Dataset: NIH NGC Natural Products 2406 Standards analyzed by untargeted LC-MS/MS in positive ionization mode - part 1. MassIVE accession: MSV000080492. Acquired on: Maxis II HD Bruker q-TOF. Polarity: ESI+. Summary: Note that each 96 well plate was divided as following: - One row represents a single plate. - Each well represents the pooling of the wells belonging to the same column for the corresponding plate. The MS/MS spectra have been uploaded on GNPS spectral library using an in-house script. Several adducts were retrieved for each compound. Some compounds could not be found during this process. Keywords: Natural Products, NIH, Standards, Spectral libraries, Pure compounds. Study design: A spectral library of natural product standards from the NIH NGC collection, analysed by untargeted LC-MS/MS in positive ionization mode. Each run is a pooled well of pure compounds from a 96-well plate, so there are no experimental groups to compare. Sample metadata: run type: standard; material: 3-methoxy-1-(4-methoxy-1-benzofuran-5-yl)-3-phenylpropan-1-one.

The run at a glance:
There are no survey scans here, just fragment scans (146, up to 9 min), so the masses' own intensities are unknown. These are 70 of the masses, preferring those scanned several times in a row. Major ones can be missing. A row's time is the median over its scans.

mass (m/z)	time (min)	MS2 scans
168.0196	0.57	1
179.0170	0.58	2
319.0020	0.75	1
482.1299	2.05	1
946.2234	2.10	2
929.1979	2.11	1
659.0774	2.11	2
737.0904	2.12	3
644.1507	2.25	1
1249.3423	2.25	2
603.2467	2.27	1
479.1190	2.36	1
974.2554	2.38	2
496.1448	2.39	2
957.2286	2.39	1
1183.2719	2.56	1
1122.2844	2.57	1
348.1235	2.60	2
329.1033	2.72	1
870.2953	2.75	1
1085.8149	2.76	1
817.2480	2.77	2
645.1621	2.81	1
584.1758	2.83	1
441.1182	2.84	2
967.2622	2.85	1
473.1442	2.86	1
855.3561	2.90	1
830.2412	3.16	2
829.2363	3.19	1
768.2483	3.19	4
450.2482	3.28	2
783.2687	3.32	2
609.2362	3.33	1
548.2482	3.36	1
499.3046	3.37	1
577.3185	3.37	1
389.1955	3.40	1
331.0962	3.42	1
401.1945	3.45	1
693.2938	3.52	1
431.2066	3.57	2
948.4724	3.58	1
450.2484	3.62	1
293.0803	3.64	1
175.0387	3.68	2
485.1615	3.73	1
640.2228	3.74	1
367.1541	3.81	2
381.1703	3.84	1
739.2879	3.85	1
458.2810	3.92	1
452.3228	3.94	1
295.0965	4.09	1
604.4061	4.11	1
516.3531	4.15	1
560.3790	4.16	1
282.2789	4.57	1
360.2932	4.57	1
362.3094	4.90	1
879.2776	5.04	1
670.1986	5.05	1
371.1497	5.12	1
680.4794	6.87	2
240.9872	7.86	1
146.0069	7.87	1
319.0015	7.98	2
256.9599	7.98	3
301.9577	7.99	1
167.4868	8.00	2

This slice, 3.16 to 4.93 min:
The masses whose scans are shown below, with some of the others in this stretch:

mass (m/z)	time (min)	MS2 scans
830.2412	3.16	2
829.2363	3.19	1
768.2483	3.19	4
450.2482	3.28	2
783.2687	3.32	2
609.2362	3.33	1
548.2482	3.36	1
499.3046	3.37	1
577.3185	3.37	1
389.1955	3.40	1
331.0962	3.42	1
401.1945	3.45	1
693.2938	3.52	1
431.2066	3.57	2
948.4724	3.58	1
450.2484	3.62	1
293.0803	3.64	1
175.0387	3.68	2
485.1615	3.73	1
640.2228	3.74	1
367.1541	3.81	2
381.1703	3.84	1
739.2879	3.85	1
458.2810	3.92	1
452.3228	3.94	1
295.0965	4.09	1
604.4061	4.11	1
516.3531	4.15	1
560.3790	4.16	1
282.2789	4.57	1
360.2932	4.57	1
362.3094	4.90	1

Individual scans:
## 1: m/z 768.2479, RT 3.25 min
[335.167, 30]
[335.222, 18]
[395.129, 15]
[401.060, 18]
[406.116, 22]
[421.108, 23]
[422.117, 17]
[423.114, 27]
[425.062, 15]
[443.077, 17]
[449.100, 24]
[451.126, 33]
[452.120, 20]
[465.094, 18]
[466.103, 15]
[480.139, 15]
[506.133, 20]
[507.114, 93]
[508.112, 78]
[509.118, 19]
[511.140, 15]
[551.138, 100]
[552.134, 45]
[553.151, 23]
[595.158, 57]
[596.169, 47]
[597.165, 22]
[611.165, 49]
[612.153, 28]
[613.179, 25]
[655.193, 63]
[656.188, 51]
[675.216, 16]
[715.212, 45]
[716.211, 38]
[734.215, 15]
The ion is C38H42NO16+. (p = 0.98).
Assigned peaks: 335.222 C20H31O4+ | 423.114 C16H23O13+ | 425.062 C25H13O7+ | 506.133 C23H24NO12+ | 507.114 C23H23O13+ | 508.112 C22H22NO13+ | 551.138 C25H27O14+ | 552.134 C24H26NO14+ | 553.151 C25H29O14+ | 597.165 C30H29O13+ | 611.165 C27H31O16+ | 612.153 C26H30NO16+ | 613.179 C27H33O16+ | 734.215 C37H36NO15+

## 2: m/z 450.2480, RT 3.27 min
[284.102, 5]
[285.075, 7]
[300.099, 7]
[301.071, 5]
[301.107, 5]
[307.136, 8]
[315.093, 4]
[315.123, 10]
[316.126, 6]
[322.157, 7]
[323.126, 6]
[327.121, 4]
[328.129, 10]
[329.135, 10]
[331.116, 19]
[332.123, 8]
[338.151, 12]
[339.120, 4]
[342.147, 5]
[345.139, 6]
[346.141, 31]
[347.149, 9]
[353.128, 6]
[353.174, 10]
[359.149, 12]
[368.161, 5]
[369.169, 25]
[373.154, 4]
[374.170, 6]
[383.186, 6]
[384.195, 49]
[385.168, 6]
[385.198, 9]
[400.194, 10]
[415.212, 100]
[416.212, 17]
[M+NH4]+ of C24H32O7, probably Schizandrin, COc1cc2c(c(OC)c1OC)-c1c(cc(OC)c(OC)c1OC)CC(C)(O)C(C)C2. (p = 0.85).
Assigned peaks: 347.149 C19H23O6+ | 353.174 C22H25O4+ | 369.169 C22H25O5+ | 383.186 C23H27O5+ | 415.212 C24H31O6+ | 416.212 C23H30NO6+
Candidates for C24H32O7 [M+NH4]+, with the chance of each: Schizandrin, COc1cc2c(c(OC)c1OC)-c1c(cc(OC)c(OC)c1OC)CC(C)(O)C(C)C2 (0.85) | none of these (0.15)

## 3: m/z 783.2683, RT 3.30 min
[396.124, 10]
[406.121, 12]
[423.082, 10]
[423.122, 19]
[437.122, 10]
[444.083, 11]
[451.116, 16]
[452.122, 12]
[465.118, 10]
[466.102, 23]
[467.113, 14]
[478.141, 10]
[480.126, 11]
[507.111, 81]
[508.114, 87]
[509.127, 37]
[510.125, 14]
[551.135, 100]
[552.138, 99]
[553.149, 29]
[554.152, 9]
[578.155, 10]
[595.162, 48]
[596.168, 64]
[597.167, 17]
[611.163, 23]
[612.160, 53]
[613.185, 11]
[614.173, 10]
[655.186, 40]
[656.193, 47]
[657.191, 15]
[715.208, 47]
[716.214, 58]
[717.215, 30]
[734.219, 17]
Tentative composition C29H49O24+. What was isolated is the M+2 isotope of that ion.

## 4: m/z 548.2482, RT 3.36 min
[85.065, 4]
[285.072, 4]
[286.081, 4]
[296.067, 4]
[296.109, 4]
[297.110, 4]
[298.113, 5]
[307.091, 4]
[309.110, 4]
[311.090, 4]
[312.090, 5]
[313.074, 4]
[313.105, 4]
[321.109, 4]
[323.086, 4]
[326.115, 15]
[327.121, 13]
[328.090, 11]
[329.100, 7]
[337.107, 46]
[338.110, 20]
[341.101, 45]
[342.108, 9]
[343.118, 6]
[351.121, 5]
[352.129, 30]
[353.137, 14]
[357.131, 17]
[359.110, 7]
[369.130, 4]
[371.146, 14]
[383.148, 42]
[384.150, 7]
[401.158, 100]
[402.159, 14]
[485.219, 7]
The ion is C28H38NO10+. (p = 0.98).
Assigned peaks: 297.110 C18H17O4+ | 298.113 C10H20NO9+ | 309.110 C19H17O4+ | 311.090 C18H15O5+ | 313.074 C17H13O6+ | 327.121 C19H19O5+ | 329.100 C18H17O6+ | 341.101 C19H17O6+ | 343.118 C19H19O6+ | 353.137 C21H21O5+ | 357.131 C20H21O6+ | 359.110 C19H19O7+ | 371.146 C21H23O6+ | 383.148 C22H23O6+ | 401.158 C22H25O7+ | 485.219 C27H33O8+

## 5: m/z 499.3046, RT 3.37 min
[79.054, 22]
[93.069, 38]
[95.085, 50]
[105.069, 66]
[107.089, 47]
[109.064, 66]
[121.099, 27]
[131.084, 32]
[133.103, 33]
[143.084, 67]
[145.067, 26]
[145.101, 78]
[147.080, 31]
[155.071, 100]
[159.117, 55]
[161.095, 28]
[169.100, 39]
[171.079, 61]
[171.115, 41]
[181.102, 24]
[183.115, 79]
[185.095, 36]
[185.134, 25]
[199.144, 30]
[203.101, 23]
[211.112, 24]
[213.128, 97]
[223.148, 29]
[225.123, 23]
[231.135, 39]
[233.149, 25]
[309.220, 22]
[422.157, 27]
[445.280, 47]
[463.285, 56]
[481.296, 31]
Tentative composition C30H43O6+. (p = 0.70).
Assigned peaks: 79.054 C6H7+ | 93.069 C7H9+ | 95.085 C7H11+ | 105.069 C8H9+ | 109.064 C7H9O+ | 131.084 C10H11+ | 133.103 C10H13+ | 143.084 C11H11+ | 145.101 C11H13+ | 147.080 C10H11O+ | 155.071 C8H11O3+ | 159.117 C12H15+ | 161.095 C11H13O+ | 169.100 C13H13+ | 171.079 C12H11O+ | 171.115 C13H15+ | 181.102 C14H13+ | 183.115 C14H15+ | 185.095 C13H13O+ | 185.134 C14H17+ | 211.112 C15H15O+ | 213.128 C15H17O+ | 223.148 C17H19+ | 309.220 C22H29O+ | 463.285 C30H39O4+ | 481.296 C30H41O5+

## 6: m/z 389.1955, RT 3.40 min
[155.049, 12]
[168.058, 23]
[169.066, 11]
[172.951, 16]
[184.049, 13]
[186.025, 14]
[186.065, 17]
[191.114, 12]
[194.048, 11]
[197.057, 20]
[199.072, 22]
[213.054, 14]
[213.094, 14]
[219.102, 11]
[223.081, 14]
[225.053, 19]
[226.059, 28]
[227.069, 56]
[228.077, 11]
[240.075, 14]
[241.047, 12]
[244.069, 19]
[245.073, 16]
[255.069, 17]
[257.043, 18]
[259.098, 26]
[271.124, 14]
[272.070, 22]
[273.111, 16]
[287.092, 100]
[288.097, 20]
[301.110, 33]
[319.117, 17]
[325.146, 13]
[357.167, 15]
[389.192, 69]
[M+H]+ of C22H28O6, probably Gomisin J, COc1c(O)cc2c(c1OC)-c1c(cc(O)c(OC)c1OC)CC(C)C(C)C2. (p = 0.73).
Assigned peaks: 155.049 C11H7O+ | 169.066 C12H9O+ | 213.054 C13H9O3+ | 213.094 C14H13O2+ | 219.102 C13H15O3+ | 227.069 C14H11O3+ | 259.098 C15H15O4+ | 273.111 C16H17O4+ | 287.092 C16H15O5+ | 301.110 C17H17O5+ | 319.117 C17H19O6+ | 325.146 C20H21O4+ | 357.167 C21H25O5+ | 389.192 C22H29O6+ (precursor)
Candidates for C22H28O6 [M+H]+, with the chance of each: Gomisin J, COc1c(O)cc2c(c1OC)-c1c(cc(O)c(OC)c1OC)CC(C)C(C)C2 (0.73) | Arisanschinin F, COc1cc2c(c(O)c1OC)-c1c(cc(O)c(OC)c1OC)CC(C)C(C)C2 (0.11) | COc1cc2c(c(OC)c1O)-c1c(cc(O)c(OC)c1OC)CC(C)C(C)C2 (0.05) | none of these (0.11)

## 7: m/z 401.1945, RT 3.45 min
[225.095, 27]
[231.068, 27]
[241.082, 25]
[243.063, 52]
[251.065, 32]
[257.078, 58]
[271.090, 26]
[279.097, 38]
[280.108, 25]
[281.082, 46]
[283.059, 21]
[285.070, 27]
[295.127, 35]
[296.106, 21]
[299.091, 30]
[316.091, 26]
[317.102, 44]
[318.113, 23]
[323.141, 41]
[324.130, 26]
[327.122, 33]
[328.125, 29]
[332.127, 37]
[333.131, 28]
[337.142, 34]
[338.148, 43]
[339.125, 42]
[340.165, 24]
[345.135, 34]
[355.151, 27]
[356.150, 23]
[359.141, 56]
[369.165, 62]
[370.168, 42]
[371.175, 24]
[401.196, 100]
Tentative composition C23H29O6+. This scan alone may not settle the call.

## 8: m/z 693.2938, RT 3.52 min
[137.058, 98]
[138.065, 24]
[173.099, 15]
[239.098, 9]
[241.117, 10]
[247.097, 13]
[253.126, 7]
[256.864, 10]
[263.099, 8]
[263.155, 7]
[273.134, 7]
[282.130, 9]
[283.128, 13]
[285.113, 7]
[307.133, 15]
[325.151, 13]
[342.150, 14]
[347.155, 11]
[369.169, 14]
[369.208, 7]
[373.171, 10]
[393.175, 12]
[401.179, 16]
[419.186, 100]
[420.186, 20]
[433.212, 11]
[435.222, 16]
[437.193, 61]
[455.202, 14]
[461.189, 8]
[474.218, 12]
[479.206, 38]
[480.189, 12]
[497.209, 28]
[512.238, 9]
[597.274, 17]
Tentative composition C38H45O12+. (p = 0.56).
Assigned peaks: 137.058 C8H9O2+ | 247.097 C14H15O4+ | 253.126 C10H21O7+ | 273.134 C13H21O6+ | 285.113 C17H17O4+ | 307.133 C20H19O3+ | 325.151 C13H25O9+ | 347.155 C12H27O11+ | 369.169 C22H25O5+ | 373.171 C14H29O11+ | 393.175 C17H29O10+ | 419.186 C26H27O5+ | 433.212 C31H29O2+ | 435.222 C20H35O10+ | 437.193 C26H29O6+ | 455.202 C26H31O7+ | 479.206 C28H31O7+ | 497.209 C35H29O3+ | 597.274 C33H41O10+
Candidates for C38H44O12 [M+H]+, with the chance of each: CC(=O)OC1CC(O)C23COC(OC(=O)Cc4ccccc4)C1(C)C2CC(O)C1(C)C3C(=O)C(OC(C)=O)C2(C)C(c3ccoc3)CC3OC321 (0.40) | none of these (0.60)

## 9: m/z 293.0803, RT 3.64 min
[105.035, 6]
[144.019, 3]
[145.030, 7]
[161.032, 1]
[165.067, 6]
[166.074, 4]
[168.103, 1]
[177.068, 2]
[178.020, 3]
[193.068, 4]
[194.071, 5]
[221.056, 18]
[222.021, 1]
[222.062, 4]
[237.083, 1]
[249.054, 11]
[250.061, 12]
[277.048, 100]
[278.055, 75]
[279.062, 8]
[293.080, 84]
[M+H]+ of C18H12O4; best candidate, uncertain: karanjin, COc1c(-c2ccccc2)oc2c(ccc3occc32)c1=O. (p = 0.51).
Assigned peaks: 105.035 C7H5O+ | 145.030 C9H5O2+ | 249.054 C16H9O3+ | 277.048 C17H9O4+ | 279.062 C17H11O4+ | 293.080 C18H13O4+ (precursor)
Candidates for C18H12O4 [M+H]+, with the chance of each: karanjin, COc1c(-c2ccccc2)oc2c(ccc3occc32)c1=O (0.51) | 7-methoxy-8-phenylfuro[3,2-h]chromen-6-one, COc1c(-c2ccccc2)oc2c(ccc3ccoc32)c1=O (0.13) | Ponganone XI, COc1c(-c2ccccc2)oc2cc3occc3cc2c1=O (0.09) | CCc1c(C2=C=CC=C2)oc2c(cc(O)c3occc32)c1=O (in silico) (0.04) | none of these (0.23)

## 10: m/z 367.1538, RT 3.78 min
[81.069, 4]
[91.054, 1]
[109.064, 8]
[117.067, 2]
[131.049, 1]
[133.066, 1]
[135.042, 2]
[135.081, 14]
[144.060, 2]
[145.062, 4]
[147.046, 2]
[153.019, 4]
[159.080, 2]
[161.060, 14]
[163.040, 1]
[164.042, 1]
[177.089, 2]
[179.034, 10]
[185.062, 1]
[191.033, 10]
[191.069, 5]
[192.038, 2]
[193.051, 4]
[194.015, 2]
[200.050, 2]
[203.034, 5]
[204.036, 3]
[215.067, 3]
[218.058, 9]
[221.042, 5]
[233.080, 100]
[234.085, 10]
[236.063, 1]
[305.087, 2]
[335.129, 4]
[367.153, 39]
The ion is C22H23O5+. (p = 0.99).
Assigned peaks: 109.064 C7H9O+ | 135.081 C9H11O+ | 153.019 C7H5O4+ | 161.060 C10H9O2+ | 179.034 C9H7O4+ | 191.033 C10H7O4+ | 191.069 C11H11O3+ | 193.051 C10H9O4+ | 203.034 C11H7O4+ | 221.042 C11H9O5+ | 233.080 C13H13O4+ | 335.129 C21H19O4+ | 367.153 C22H23O5+ (precursor)

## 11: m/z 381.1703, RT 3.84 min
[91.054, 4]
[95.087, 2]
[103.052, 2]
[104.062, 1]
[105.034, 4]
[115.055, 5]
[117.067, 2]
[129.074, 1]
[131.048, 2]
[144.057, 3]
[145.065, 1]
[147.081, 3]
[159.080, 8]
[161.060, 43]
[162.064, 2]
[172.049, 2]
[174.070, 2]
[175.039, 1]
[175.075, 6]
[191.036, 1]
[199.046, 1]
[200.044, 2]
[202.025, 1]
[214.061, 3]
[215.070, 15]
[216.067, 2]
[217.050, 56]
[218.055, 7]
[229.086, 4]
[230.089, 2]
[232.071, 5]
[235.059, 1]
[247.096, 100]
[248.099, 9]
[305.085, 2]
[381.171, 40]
C23H25O5+; most likely C23H24O5 as [M+H]+. No structure assigned. (p = 0.91).
Assigned peaks: 91.054 C7H7+ | 105.034 C7H5O+ | 115.055 C9H7+ | 159.080 C11H11O+ | 161.060 C10H9O2+ | 175.075 C11H11O2+ | 215.070 C13H11O3+ | 217.050 C12H9O4+ | 229.086 C14H13O3+ | 247.096 C14H15O4+ | 381.171 C23H25O5+ (precursor)

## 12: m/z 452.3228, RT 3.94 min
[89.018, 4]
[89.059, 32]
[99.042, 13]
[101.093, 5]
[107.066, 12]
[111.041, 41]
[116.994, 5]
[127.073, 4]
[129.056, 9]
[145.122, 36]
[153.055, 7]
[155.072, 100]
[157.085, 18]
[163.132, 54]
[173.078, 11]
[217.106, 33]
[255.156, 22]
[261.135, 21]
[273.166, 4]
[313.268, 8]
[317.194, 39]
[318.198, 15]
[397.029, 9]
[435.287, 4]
The ion is C22H46NO8+. (p = 0.99).
Assigned peaks: 89.059 C4H9O2+ | 99.042 C5H7O2+ | 129.056 C6H9O3+ | 145.122 C8H17O2+ | 153.055 C8H9O3+ | 157.085 C8H13O3+ | 163.132 C8H19O3+ | 217.106 C10H17O5+

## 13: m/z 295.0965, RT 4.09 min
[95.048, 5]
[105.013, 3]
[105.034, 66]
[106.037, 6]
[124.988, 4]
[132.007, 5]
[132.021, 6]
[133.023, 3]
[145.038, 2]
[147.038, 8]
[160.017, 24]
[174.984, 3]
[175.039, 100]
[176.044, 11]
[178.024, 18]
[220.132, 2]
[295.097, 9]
C18H15O4+; most likely C18H14O4 as [M+H]+. No structure assigned. (p = 0.93).
Assigned peaks: 95.048 C6H7O+ | 105.034 C7H5O+ | 175.039 C10H7O3+ | 295.097 C18H15O4+ (precursor)

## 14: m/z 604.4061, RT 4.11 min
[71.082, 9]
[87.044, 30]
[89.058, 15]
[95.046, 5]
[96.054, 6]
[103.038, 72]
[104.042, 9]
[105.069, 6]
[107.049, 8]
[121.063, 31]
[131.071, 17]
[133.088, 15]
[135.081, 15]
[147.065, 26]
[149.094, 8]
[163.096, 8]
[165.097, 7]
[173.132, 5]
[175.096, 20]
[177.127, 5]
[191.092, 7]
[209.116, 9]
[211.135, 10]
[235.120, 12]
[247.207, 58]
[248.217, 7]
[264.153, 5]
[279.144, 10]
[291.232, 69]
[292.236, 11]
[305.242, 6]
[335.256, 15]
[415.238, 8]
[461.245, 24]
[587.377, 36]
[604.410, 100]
[M+NH4]+ of C31H54O10; a weak lead is CCCCCCCCCc1ccc(OCCOCCOCCOCCOCCOCCOCCOCC(=O)O)cc1 or something close to it. (p = 0.52).
Assigned peaks: 87.044 C4H7O2+ | 89.058 C4H9O2+ | 103.038 C4H7O3+ | 105.069 C8H9+ | 107.049 C7H7O+ | 131.071 C6H11O3+ | 133.088 C6H13O3+ | 135.081 C9H11O+ | 147.065 C6H11O4+ | 149.094 C10H13O+ | 163.096 C7H15O4+ | 173.132 C13H17+ | 175.096 C8H15O4+ | 177.127 C12H17O+ | 191.092 C8H15O5+ | 209.116 C12H17O3+ | 247.207 C17H27O+ | 279.144 C12H23O7+ | 291.232 C19H31O2+ | 335.256 C21H35O3+ | 415.238 C21H35O8+ | 587.377 C31H55O10+ | 604.410 C31H58NO10+ (precursor)
Candidates for C31H54O10 [M+NH4]+, with the chance of each: CCCCCCCCCc1ccc(OCCOCCOCCOCCOCCOCCOCCOCC(=O)O)cc1 (0.39) | CCC(C)CCC(CC)c1ccc(OCCOCCOCCOCCOCCOCCOCCOCC(=O)O)cc1 (0.05) | CCCCCCC(C)(C)c1ccc(OCCOCCOCCOCCOCCOCCOCCOCC(=O)O)cc1 (in silico) (0.03) | none of these (0.53)

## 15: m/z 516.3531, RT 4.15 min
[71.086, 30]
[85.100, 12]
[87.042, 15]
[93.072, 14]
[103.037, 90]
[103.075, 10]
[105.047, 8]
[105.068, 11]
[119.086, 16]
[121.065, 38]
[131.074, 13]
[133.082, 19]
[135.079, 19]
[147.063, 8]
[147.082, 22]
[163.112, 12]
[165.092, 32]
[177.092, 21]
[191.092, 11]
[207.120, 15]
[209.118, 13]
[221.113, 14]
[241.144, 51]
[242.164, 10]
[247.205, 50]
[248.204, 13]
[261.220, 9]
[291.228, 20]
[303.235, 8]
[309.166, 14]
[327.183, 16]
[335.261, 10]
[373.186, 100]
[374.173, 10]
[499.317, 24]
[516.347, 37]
[M+NH4]+ of C27H46O8; a weak lead is CCCCCCCCCc1ccc(OCCOCCOCCOCCOCCOCC(=O)O)cc1 or something close to it. This scan alone may not settle the call. (p = 0.52).
Assigned peaks: 71.086 C5H11+ | 85.100 C6H13+ | 87.042 C4H7O2+ | 103.037 C4H7O3+ | 103.075 C5H11O2+ | 105.068 C8H9+ | 119.086 C9H11+ | 121.065 C8H9O+ | 135.079 C9H11O+ | 147.082 C10H11O+ | 163.112 C11H15O+ | 165.092 C10H13O2+ | 177.092 C11H13O2+ | 191.092 C8H15O5+ | 207.120 C9H19O5+ | 209.118 C12H17O3+ | 241.144 C13H21O4+ | 247.205 C17H27O+ | 248.204 C16H26NO+ | 261.220 C18H29O+ | 327.183 C17H27O6+ | 373.186 C18H29O8+ | 516.347 C27H50NO8+ (precursor)
Candidates for C27H46O8 [M+NH4]+, with the chance of each: CCCCCCCCCc1ccc(OCCOCCOCCOCCOCCOCC(=O)O)cc1 (0.34) | CCC(C)CCC(CC)c1ccc(OCCOCCOCCOCCOCCOCC(=O)O)cc1 (0.07) | none of these (0.59)

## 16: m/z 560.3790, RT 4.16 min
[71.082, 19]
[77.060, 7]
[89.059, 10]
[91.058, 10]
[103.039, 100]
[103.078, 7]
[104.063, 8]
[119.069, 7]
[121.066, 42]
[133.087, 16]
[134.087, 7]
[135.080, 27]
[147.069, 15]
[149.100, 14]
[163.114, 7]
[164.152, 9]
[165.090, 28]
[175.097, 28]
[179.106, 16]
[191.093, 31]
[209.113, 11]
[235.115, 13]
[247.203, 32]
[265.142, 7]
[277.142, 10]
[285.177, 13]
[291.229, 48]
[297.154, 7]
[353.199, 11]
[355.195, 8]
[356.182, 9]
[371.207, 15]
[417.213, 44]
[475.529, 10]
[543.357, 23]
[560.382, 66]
[M+NH4]+ of C29H50O9; a weak lead is CCCCCCCCCc1ccc(OCCOCCOCCOCCOCCOCCOCC(=O)O)cc1 or something close to it. (p = 0.52).
Assigned peaks: 77.060 C3H9O2+ | 89.059 C4H9O2+ | 103.039 C4H7O3+ | 119.069 C5H11O3+ | 121.066 C8H9O+ | 133.087 C6H13O3+ | 135.080 C9H11O+ | 163.114 C11H15O+ | 165.090 C10H13O2+ | 175.097 C8H15O4+ | 179.106 C11H15O2+ | 191.093 C8H15O5+ | 235.115 C17H15O+ | 265.142 C15H21O4+ | 277.142 C16H21O4+ | 291.229 C19H31O2+ | 297.154 C12H25O8+ | 355.195 C15H31O9+ | 371.207 C19H31O7+ | 417.213 C20H33O9+ | 543.357 C29H51O9+ | 560.382 C29H54NO9+ (precursor)
Candidates for C29H50O9 [M+NH4]+, with the chance of each: CCCCCCCCCc1ccc(OCCOCCOCCOCCOCCOCCOCC(=O)O)cc1 (0.26) | CCC(C)CCC(CC)c1ccc(OCCOCCOCCOCCOCCOCCOCC(=O)O)cc1 (0.10) | CCCCCCC(C)(C)c1ccc(OCCOCCOCCOCCOCCOCCOCC(=O)O)cc1 (in silico) (0.03) | none of these (0.61)

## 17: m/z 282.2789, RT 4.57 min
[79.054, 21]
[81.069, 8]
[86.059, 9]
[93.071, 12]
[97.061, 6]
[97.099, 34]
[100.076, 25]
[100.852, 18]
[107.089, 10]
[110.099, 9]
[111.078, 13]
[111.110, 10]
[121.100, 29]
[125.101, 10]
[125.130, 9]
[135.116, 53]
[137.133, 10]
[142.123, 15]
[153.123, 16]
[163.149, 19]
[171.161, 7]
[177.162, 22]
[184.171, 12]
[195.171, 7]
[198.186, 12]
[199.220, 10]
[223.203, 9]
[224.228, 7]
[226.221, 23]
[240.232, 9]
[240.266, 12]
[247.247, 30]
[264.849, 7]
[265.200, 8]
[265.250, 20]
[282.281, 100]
The ion is C18H36NO+.

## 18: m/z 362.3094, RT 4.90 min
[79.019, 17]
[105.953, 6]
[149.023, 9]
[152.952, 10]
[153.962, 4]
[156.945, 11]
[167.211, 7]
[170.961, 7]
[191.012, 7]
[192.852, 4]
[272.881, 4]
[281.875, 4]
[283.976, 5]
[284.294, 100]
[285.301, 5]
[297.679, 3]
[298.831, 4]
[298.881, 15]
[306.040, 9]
Tentative composition C23H40NO2+. This scan alone may not settle the call.

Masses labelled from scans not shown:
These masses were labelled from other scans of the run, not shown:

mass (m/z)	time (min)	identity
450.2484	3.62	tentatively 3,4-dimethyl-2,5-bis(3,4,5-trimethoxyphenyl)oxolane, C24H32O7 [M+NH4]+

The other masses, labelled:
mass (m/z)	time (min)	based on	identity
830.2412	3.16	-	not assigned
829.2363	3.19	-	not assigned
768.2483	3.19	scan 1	C38H42NO16+
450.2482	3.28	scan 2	likely Schizandrin, C24H32O7 [M+NH4]+
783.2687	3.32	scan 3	perhaps an isotope peak of C29H49O24+
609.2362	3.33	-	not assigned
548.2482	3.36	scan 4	C28H38NO10+
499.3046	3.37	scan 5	tentatively C30H43O6+
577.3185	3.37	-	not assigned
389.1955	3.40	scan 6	likely Gomisin J, C22H28O6 [M+H]+
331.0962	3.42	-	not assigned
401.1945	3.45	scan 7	tentatively C23H29O6+
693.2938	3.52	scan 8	tentatively C38H45O12+
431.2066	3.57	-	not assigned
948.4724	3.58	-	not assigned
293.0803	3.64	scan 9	tentatively karanjin, C18H12O4 [M+H]+
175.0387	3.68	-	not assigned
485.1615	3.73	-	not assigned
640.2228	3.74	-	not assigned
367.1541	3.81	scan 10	C22H23O5+
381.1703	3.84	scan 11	probably C23H24O5 [M+H]+
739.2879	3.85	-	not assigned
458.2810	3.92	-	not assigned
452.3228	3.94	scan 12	C22H46NO8+
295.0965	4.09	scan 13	probably C18H14O4 [M+H]+
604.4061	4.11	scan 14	tentatively CCCCCCCCCc1ccc(OCCOCCOCCOCCOCCOCCOCCOCC(=O)O)cc1 or an isomer, C31H54O10 [M+NH4]+, usually a lab contaminant
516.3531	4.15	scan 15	tentatively CCCCCCCCCc1ccc(OCCOCCOCCOCCOCCOCC(=O)O)cc1 or an isomer, C27H46O8 [M+NH4]+, usually a lab contaminant
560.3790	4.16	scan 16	tentatively CCCCCCCCCc1ccc(OCCOCCOCCOCCOCCOCCOCC(=O)O)cc1 or an isomer, C29H50O9 [M+NH4]+, usually a lab contaminant
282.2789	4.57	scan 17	probably C18H36NO+
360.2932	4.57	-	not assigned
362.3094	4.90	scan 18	tentatively C23H40NO2+